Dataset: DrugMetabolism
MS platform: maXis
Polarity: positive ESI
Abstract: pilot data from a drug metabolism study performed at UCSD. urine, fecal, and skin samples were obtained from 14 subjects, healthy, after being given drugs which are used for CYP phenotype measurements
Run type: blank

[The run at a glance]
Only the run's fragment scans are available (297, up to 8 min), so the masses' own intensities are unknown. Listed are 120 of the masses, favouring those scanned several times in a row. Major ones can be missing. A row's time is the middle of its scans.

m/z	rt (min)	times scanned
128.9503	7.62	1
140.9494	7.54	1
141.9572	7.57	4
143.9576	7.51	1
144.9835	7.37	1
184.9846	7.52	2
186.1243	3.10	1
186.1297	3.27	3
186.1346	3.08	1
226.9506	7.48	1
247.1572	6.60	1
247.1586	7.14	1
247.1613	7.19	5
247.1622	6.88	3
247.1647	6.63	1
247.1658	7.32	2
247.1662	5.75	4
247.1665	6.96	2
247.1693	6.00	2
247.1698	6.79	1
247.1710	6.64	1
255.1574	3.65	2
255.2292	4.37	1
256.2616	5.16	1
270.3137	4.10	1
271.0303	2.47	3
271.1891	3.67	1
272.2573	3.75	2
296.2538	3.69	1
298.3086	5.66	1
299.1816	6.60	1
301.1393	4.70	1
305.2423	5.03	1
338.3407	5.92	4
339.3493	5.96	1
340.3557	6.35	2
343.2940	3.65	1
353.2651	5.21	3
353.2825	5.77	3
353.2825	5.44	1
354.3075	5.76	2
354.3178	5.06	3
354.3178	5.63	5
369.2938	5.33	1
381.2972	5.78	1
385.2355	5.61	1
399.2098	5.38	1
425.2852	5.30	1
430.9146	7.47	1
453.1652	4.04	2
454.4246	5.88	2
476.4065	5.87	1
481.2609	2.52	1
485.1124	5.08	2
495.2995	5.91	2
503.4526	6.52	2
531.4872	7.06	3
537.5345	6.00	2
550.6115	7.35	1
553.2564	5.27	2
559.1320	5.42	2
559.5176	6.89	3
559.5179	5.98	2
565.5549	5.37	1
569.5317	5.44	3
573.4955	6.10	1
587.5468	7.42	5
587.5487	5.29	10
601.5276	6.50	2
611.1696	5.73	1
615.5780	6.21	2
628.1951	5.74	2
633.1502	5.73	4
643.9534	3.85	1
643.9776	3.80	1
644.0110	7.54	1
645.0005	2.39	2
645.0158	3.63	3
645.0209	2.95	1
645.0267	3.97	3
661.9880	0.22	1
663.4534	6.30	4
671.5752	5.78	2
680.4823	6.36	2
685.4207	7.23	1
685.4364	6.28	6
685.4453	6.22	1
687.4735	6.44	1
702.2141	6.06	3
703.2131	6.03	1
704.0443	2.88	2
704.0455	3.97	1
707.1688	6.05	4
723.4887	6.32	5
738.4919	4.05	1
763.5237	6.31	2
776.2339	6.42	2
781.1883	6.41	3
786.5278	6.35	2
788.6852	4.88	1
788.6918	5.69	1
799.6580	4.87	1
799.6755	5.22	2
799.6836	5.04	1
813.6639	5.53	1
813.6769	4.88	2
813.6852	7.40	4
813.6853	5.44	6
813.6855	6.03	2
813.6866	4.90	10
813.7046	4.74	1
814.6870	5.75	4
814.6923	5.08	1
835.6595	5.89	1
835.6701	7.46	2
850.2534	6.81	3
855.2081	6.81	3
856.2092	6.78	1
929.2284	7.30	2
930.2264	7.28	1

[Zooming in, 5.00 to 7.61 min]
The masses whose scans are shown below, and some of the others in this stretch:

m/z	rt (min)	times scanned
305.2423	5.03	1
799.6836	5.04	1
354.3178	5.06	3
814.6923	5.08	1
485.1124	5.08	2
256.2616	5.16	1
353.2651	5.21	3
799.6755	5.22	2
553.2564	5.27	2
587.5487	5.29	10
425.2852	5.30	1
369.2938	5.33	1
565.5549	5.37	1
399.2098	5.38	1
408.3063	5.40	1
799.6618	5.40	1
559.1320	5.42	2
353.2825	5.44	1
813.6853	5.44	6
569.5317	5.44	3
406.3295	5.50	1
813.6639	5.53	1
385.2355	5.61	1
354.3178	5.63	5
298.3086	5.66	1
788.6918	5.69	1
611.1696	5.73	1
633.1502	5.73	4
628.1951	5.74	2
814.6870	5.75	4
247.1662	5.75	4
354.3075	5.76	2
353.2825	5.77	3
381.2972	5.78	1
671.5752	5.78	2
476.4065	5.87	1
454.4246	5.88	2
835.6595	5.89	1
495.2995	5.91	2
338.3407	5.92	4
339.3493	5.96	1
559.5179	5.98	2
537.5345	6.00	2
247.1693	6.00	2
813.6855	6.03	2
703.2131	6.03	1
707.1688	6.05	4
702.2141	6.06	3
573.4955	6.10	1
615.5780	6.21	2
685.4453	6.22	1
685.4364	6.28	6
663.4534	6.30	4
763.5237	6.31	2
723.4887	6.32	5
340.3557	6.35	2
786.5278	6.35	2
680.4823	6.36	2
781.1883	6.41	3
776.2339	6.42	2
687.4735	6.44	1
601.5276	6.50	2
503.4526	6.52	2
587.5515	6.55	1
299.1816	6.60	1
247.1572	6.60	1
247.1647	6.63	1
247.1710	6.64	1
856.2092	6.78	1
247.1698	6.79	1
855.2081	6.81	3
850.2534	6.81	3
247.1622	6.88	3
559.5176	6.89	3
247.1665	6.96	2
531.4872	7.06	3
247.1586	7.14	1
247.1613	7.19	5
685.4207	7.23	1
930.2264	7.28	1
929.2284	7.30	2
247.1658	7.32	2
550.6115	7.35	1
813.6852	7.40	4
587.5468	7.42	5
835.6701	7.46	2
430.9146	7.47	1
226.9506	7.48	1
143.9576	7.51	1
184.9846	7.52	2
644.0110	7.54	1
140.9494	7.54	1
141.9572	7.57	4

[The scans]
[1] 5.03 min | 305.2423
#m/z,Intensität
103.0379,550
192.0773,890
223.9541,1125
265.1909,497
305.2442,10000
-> Tentative composition C18H34NaO2+. Another ion of the same compound would help confirm this.

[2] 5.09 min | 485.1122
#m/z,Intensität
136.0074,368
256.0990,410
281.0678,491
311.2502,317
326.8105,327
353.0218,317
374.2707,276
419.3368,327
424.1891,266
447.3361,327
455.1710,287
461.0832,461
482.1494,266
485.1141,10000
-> Tentative composition C23H21F3N2NaO3S+. Another ion of the same compound would help confirm this.

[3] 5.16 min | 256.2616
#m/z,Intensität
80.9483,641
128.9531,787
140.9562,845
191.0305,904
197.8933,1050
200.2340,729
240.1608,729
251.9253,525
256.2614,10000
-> Tentative composition C16H34NO+. This scan alone may not settle the call.

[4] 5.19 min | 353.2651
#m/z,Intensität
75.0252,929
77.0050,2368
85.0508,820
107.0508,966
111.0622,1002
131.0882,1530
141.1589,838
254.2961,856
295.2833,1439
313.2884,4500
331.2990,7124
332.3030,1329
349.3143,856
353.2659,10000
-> Ion formula C19H38NaO4+; adduct and structure open. Another ion of the same compound would help confirm this. Much of the strong signal is not assigned to this ion.

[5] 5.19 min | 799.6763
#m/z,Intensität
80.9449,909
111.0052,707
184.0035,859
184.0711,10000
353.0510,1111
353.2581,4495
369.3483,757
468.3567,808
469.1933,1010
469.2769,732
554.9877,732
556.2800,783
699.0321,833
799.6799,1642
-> Likely formula C46H91N2O6P ([M+H]+, ion C46H92N2O6P+). This scan alone may not settle the call.
Assigned peaks: 184.0711 = C5H15NO4P+; 468.3567 = C27H51NO3P+

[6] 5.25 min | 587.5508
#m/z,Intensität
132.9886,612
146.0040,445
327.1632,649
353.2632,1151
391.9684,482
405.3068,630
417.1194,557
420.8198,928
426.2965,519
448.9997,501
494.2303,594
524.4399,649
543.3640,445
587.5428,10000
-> Ion formula C36H72N2NaO2+; adduct and structure open. Another ion of the same compound would help confirm this.

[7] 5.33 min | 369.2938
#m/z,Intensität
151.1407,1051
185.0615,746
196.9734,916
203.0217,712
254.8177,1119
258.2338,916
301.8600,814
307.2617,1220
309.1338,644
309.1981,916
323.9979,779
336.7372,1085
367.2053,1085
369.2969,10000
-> Tentative composition C20H42NaO4+. Another ion of the same compound would help confirm this.

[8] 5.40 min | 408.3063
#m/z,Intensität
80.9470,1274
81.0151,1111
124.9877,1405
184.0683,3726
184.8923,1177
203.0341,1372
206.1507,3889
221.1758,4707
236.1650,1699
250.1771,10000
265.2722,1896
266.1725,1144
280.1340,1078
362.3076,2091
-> Tentative composition C24H42NO4+. This scan alone may not settle the call.
Assigned peaks: 236.1650 = C14H22NO2+; 250.1771 = C15H24NO2+; 266.1725 = C15H24NO3+; 362.3076 = C23H40NO2+ loss of CH2O2

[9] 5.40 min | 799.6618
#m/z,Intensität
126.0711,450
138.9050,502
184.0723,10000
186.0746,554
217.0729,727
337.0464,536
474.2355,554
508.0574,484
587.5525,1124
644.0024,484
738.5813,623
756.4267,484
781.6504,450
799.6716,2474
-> Tentative composition C46H92N2O6P+.
Assigned peaks: 184.0723 = C5H15NO4P+; 781.6504 = C46H90N2O5P+ loss of H2O; 799.6716 = C46H92N2O6P+ precursor

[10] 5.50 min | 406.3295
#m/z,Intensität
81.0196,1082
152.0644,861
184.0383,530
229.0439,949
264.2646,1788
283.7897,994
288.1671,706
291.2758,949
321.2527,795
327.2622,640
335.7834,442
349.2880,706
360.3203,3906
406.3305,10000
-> Tentative composition C25H44NO3+. This scan alone may not settle the call.

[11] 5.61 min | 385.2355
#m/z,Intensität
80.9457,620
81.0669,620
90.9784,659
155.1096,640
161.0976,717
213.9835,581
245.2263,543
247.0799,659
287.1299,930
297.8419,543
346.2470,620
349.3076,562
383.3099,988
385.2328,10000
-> Ion formula C22H34NaO4+; adduct and structure open. Another ion of the same compound would help confirm this.

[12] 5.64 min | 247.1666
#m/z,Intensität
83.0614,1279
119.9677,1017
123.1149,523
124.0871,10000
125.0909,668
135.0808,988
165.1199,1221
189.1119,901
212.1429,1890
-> Tentative composition C12H19N6+. This scan alone may not settle the call.
Assigned peaks: 83.0614 = C4H7N2+; 124.0871 = C6H10N3+; 189.1119 = C10H13N4+ loss of C2H6N2

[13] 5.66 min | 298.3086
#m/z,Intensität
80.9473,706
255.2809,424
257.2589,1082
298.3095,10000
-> Tentative composition C19H40NO+.

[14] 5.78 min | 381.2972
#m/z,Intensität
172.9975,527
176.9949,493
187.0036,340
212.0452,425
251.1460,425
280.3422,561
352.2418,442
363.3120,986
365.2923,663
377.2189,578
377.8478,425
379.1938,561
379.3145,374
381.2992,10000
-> Tentative composition C21H42NaO4+. Another ion of the same compound would help confirm this.

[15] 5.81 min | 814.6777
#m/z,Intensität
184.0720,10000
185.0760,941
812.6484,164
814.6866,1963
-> Probably SM 41:3;O2, C46H89N2O6P, as [M+NH4]+.

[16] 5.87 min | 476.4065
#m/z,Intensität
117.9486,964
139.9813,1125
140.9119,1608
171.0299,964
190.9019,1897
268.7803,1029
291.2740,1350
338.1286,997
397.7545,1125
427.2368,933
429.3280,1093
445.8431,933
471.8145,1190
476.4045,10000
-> Ion formula C28H55NNaO3+; adduct and structure open. Another ion of the same compound would help confirm this.

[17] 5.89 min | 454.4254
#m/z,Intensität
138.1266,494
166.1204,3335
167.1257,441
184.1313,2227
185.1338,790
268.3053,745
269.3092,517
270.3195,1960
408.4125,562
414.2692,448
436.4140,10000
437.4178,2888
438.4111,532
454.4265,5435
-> Tentatively 10-(octadecylamino)-10-oxodecanoic acid, CCCCCCCCCCCCCCCCCCNC(=O)CCCCCCCCC(=O)O or a related isomer (C28H55NO3, [M+H]+). Class: Fatty Acyls.
Assigned peaks: 138.1266 = C9H16N+; 166.1204 = C10H16NO+; 184.1313 = C10H18NO2+; 436.4140 = C28H54NO2+ loss of H2O; 454.4265 = C28H56NO3+ precursor

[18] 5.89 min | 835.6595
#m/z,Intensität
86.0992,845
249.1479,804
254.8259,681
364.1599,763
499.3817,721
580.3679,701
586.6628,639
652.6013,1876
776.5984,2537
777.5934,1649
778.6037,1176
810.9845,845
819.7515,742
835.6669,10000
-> Tentative composition C47H93N2NaO6P+. This scan alone may not settle the call.

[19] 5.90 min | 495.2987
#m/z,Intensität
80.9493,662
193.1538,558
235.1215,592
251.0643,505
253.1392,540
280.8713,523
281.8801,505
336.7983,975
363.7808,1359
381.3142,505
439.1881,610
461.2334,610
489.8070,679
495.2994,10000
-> Ion formula C29H45NaO3P+; adduct and structure open. Another ion of the same compound would help confirm this.

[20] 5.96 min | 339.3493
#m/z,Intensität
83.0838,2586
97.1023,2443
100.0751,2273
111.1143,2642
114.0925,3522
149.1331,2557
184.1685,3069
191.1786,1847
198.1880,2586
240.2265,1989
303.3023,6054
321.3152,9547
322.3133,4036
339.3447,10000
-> Small ions: 114.0925 C6H12NO+, 97.1023 C7H13+, 83.0838 C6H11+.

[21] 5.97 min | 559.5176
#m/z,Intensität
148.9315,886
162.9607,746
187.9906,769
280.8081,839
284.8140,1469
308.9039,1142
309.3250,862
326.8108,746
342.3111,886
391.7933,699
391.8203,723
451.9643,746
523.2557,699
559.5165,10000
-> Tentative composition C34H68N2NaO2+. Another ion of the same compound would help confirm this.

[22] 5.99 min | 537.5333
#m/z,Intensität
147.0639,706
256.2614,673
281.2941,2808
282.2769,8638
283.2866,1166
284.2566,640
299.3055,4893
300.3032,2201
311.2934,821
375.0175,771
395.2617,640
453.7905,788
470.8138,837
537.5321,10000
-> Tentatively N-[2-(hexadecanoylamino)ethyl]hexadecanamide, CCCCCCCCCCCCCCCC(=O)NCCNC(=O)CCCCCCCCCCCCCCC or a related isomer (C34H68N2O2, [M+H]+). Class: Fatty Acyls. This scan alone may not settle the call.
Assigned peaks: 256.2614 = C16H34NO+; 281.2941 = C18H37N2+; 282.2769 = C18H36NO+; 284.2566 = C17H34NO2+; 299.3055 = C18H39N2O+; 311.2934 = C20H39O2+; 537.5321 = C34H69N2O2+ precursor

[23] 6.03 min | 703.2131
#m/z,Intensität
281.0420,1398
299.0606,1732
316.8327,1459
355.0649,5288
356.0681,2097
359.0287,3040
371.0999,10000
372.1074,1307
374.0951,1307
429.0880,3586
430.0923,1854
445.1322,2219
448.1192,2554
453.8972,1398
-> Likely siloxane background ion. This scan alone may not settle the call.

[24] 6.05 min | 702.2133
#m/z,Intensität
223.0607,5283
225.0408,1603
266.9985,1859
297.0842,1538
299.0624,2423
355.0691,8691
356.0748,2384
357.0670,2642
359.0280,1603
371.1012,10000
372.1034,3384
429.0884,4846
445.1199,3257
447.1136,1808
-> Likely siloxane background ion.

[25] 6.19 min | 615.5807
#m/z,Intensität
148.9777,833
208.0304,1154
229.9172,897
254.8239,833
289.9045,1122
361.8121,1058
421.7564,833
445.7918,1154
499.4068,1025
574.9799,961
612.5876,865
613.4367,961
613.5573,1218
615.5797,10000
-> Tentative composition C38H76N2NaO2+. Another ion of the same compound would help confirm this.

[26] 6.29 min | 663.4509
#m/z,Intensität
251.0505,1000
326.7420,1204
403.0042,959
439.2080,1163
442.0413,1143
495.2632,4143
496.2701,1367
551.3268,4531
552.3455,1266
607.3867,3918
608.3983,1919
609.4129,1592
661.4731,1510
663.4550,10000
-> Ion formula C42H64O4P+; adduct and structure open.

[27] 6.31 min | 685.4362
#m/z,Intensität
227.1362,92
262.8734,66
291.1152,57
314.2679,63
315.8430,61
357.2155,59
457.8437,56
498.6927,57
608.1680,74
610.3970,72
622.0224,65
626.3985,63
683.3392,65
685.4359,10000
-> Ion formula C42H63NaO4P+; adduct and structure open. Another ion of the same compound would help confirm this.

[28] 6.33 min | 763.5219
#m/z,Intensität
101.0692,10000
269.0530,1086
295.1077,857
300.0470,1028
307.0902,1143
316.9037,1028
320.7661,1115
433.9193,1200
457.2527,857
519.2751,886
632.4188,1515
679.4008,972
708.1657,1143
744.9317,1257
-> Tentative composition C44H76O8P+. Another ion of the same compound would help confirm this. Much of the strong signal is not assigned to this ion.

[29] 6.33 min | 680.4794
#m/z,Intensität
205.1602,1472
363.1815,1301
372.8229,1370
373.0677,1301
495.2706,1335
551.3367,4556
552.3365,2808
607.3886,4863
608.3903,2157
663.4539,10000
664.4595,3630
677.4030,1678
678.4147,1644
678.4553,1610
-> [M+NH4]+ of C42H63O4P; best candidate, uncertain: Tris(2,4-di-tert-butylphenyl)phosphate, CC(C)(C)c1ccc(OP(=O)(Oc2ccc(C(C)(C)C)cc2C(C)(C)C)Oc2ccc(C(C)(C)C)cc2C(C)(C)C)c(C(C)(C)C)c1. This scan alone may not settle the call.
Assigned peaks: 607.3886 = C38H56O4P+ loss of C4H11N; 663.4539 = C42H64O4P+ loss of NH3
Candidates for C42H63O4P [M+NH4]+, with the chance of each: Tris(2,4-di-tert-butylphenyl)phosphate, CC(C)(C)c1ccc(OP(=O)(Oc2ccc(C(C)(C)C)cc2C(C)(C)C)Oc2ccc(C(C)(C)C)cc2C(C)(C)C)c(C(C)(C)C)c1: 59%; other: 41%

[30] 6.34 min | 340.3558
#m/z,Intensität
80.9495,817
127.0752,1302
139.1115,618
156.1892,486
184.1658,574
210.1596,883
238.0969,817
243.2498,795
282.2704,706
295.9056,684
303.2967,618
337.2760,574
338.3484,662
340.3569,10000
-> Tentative composition C22H46NO+. This scan alone may not settle the call.

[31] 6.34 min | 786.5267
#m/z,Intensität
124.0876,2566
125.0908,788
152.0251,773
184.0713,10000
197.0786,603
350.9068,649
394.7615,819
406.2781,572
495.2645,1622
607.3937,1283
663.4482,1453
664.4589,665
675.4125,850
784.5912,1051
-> Tentative composition C42H77NO10P+. Class: Glycerophospholipids.
Assigned peaks: 184.0713 = C5H15NO4P+; 197.0786 = C10H13O4+; 406.2781 = C20H40NO7+; 495.2645 = C23H44O9P+; 607.3937 = C31H60O9P+

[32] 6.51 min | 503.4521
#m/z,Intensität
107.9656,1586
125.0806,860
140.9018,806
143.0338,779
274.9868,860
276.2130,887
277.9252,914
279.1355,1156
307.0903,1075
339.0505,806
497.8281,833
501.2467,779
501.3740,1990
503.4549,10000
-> Ion formula C30H60N2NaO2+; adduct and structure open. Another ion of the same compound would help confirm this.

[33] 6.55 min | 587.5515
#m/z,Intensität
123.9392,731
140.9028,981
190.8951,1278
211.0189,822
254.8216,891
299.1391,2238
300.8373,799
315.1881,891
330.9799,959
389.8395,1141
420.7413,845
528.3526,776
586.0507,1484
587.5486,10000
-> Tentative composition C36H72N2NaO2+. Another ion of the same compound would help confirm this.

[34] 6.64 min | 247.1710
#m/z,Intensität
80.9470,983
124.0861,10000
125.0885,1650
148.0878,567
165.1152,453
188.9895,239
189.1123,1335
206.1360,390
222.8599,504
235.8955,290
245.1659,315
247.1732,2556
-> Tentative composition C16H23O2+. This scan alone may not settle the call.

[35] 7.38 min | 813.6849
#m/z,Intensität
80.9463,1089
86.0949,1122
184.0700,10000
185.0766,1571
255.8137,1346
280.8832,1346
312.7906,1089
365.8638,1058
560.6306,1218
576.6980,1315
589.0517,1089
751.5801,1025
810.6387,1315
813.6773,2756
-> SM 42:2;O2, C47H93N2O6P, [M+H]+; sphingomyelin by its class-specific fragments.
Assigned peaks: 86.0949 = C5H12N+; 813.6773 = C47H94N2O6P+ precursor

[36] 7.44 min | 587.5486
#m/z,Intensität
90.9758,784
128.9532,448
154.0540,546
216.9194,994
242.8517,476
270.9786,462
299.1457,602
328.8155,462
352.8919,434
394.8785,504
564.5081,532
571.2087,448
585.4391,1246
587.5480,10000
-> Ion formula C36H72N2NaO2+; adduct and structure open. Another ion of the same compound would help confirm this.

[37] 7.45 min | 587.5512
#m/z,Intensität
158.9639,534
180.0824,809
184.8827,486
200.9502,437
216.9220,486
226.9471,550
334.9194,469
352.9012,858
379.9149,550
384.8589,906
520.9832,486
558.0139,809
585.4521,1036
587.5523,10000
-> Ion formula C36H72N2NaO2+; adduct and structure open. Another ion of the same compound would help confirm this.

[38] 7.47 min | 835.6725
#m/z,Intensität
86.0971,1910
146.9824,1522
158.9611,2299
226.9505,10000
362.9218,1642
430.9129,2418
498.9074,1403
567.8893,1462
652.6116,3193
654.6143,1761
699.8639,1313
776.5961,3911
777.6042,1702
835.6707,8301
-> Elutes with scan 35, and the two masses fit one molecule, C47H93N2O6P, as [M+H]+ there and [M+Na]+ here. The ion is then C47H93N2NaO6P+.

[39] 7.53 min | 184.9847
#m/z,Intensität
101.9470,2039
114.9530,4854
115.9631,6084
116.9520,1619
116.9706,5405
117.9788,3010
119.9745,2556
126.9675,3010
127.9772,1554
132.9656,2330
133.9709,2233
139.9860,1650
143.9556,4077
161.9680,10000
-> Likely inorganic or metal-containing ion. This scan alone may not settle the call.

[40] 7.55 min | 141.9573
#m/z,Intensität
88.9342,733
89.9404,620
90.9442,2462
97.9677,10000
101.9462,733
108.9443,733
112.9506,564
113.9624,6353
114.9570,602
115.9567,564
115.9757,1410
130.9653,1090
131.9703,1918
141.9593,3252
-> Likely inorganic or metal-containing ion.

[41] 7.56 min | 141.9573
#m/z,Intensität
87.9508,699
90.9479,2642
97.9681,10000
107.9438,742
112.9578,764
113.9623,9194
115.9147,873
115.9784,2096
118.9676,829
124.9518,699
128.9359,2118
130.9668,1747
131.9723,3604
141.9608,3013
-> Likely inorganic or metal-containing ion.

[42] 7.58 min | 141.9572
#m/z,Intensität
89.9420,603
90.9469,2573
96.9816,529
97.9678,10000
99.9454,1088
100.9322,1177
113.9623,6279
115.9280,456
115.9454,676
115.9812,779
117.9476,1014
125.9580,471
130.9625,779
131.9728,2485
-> Likely inorganic or metal-containing ion.

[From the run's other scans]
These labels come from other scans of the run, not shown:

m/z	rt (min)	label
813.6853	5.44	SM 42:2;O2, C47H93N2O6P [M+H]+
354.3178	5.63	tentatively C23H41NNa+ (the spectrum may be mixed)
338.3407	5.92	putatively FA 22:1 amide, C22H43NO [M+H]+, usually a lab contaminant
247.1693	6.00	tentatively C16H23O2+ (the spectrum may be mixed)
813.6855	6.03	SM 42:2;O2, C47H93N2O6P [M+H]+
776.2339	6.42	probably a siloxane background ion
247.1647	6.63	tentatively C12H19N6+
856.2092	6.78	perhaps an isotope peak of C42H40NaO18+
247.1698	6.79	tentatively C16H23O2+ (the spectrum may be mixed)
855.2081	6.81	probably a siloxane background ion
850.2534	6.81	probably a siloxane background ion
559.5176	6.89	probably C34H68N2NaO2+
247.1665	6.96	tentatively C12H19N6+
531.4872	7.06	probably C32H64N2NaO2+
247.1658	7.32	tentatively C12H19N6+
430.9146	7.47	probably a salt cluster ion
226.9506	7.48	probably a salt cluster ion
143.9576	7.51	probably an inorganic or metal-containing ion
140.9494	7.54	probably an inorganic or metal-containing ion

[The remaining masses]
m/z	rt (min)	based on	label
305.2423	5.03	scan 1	tentatively C18H34NaO2+
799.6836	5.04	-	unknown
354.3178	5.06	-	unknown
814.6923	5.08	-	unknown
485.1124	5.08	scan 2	tentatively C23H21F3N2NaO3S+
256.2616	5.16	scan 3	tentatively C16H34NO+
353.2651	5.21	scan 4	probably C19H38NaO4+ (the spectrum may be mixed)
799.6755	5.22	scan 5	probably C46H91N2O6P [M+H]+
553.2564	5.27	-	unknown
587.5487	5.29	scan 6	probably C36H72N2NaO2+
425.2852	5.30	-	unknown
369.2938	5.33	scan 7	tentatively C20H42NaO4+
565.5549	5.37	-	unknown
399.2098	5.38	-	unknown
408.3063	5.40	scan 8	tentatively C24H42NO4+
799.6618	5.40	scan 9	tentatively C46H92N2O6P+
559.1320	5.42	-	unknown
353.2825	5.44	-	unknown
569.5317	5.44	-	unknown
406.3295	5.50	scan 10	tentatively C25H44NO3+
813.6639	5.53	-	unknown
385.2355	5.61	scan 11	probably C22H34NaO4+
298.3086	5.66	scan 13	tentatively C19H40NO+
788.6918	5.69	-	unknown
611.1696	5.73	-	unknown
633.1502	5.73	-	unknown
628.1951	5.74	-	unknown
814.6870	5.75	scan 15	likely SM 41:3;O2, C46H89N2O6P [M+NH4]+
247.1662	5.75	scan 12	tentatively C12H19N6+
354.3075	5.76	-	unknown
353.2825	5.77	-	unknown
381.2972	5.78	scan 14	tentatively C21H42NaO4+
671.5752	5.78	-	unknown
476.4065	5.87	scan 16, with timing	probably [M+Na]+ of the molecule that gives 454.4246 (tentatively 10-(octadecylamino)-10-oxodecanoic acid or an isomer), usually a lab contaminant
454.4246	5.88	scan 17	tentatively 10-(octadecylamino)-10-oxodecanoic acid or an isomer, C28H55NO3 [M+H]+, usually a lab contaminant
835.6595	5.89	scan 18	tentatively C47H93N2NaO6P+
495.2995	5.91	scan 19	probably C29H45NaO3P+
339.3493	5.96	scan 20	unknown
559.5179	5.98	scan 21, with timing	probably [M+Na]+ of the molecule that gives 537.5345 (tentatively N-[2-(hexadecanoylamino)ethyl]hexadecanamide or an isomer), usually a lab contaminant
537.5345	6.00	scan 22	tentatively N-[2-(hexadecanoylamino)ethyl]hexadecanamide or an isomer, C34H68N2O2 [M+H]+, usually a lab contaminant
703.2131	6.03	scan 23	probably a siloxane background ion
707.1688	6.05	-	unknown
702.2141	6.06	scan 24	probably a siloxane background ion
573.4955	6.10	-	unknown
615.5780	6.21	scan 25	tentatively C38H76N2NaO2+
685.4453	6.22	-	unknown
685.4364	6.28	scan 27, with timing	probably [M+Na]+ of the molecule that gives 680.4823 (tentatively Tris(2,4-di-tert-butylphenyl)phosphate), usually a lab contaminant
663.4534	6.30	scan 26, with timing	probably [M+H]+ of the molecule that gives 680.4823 (tentatively Tris(2,4-di-tert-butylphenyl)phosphate), usually a lab contaminant
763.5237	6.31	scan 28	tentatively C44H76O8P+ (the spectrum may be mixed)
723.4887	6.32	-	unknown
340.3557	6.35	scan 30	tentatively C22H46NO+
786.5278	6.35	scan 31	tentatively C42H77NO10P+
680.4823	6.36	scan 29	tentatively Tris(2,4-di-tert-butylphenyl)phosphate, C42H63O4P [M+NH4]+, usually a lab contaminant
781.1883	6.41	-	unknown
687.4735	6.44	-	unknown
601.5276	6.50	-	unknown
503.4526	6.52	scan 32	probably C30H60N2NaO2+
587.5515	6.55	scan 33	tentatively C36H72N2NaO2+
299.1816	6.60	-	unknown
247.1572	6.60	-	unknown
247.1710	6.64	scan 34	tentatively C16H23O2+
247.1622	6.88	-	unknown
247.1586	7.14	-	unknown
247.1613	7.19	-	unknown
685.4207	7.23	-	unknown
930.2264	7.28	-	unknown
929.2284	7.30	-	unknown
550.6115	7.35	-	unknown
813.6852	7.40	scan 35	SM 42:2;O2, C47H93N2O6P [M+H]+
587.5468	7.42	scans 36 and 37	probably C36H72N2NaO2+
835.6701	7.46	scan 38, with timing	probably [M+Na]+ of the molecule that gives 813.6852 (SM 42:2;O2)
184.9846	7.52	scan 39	probably an inorganic or metal-containing ion
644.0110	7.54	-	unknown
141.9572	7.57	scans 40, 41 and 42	probably an inorganic or metal-containing ion

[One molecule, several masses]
- At 5.88 min, 2 masses probably come from one molecule, tentatively 10-(octadecylamino)-10-oxodecanoic acid or an isomer (C28H55NO3), usually a lab contaminant: 454.4246 [M+H]+ and 476.4065 [M+Na]+.
- At 6.00 min, 2 masses probably come from one molecule, tentatively N-[2-(hexadecanoylamino)ethyl]hexadecanamide or an isomer (C34H68N2O2), usually a lab contaminant: 537.5345 [M+H]+ and 559.5179 [M+Na]+.
- At 6.36 min, 3 masses probably come from one molecule, tentatively Tris(2,4-di-tert-butylphenyl)phosphate (C42H63O4P), usually a lab contaminant: 680.4823 [M+NH4]+, 663.4534 [M+H]+ and 685.4364 [M+Na]+.
- At 7.40 min, 2 masses probably come from one molecule, SM 42:2;O2 (C47H93N2O6P): 813.6852 [M+H]+ and 835.6701 [M+Na]+.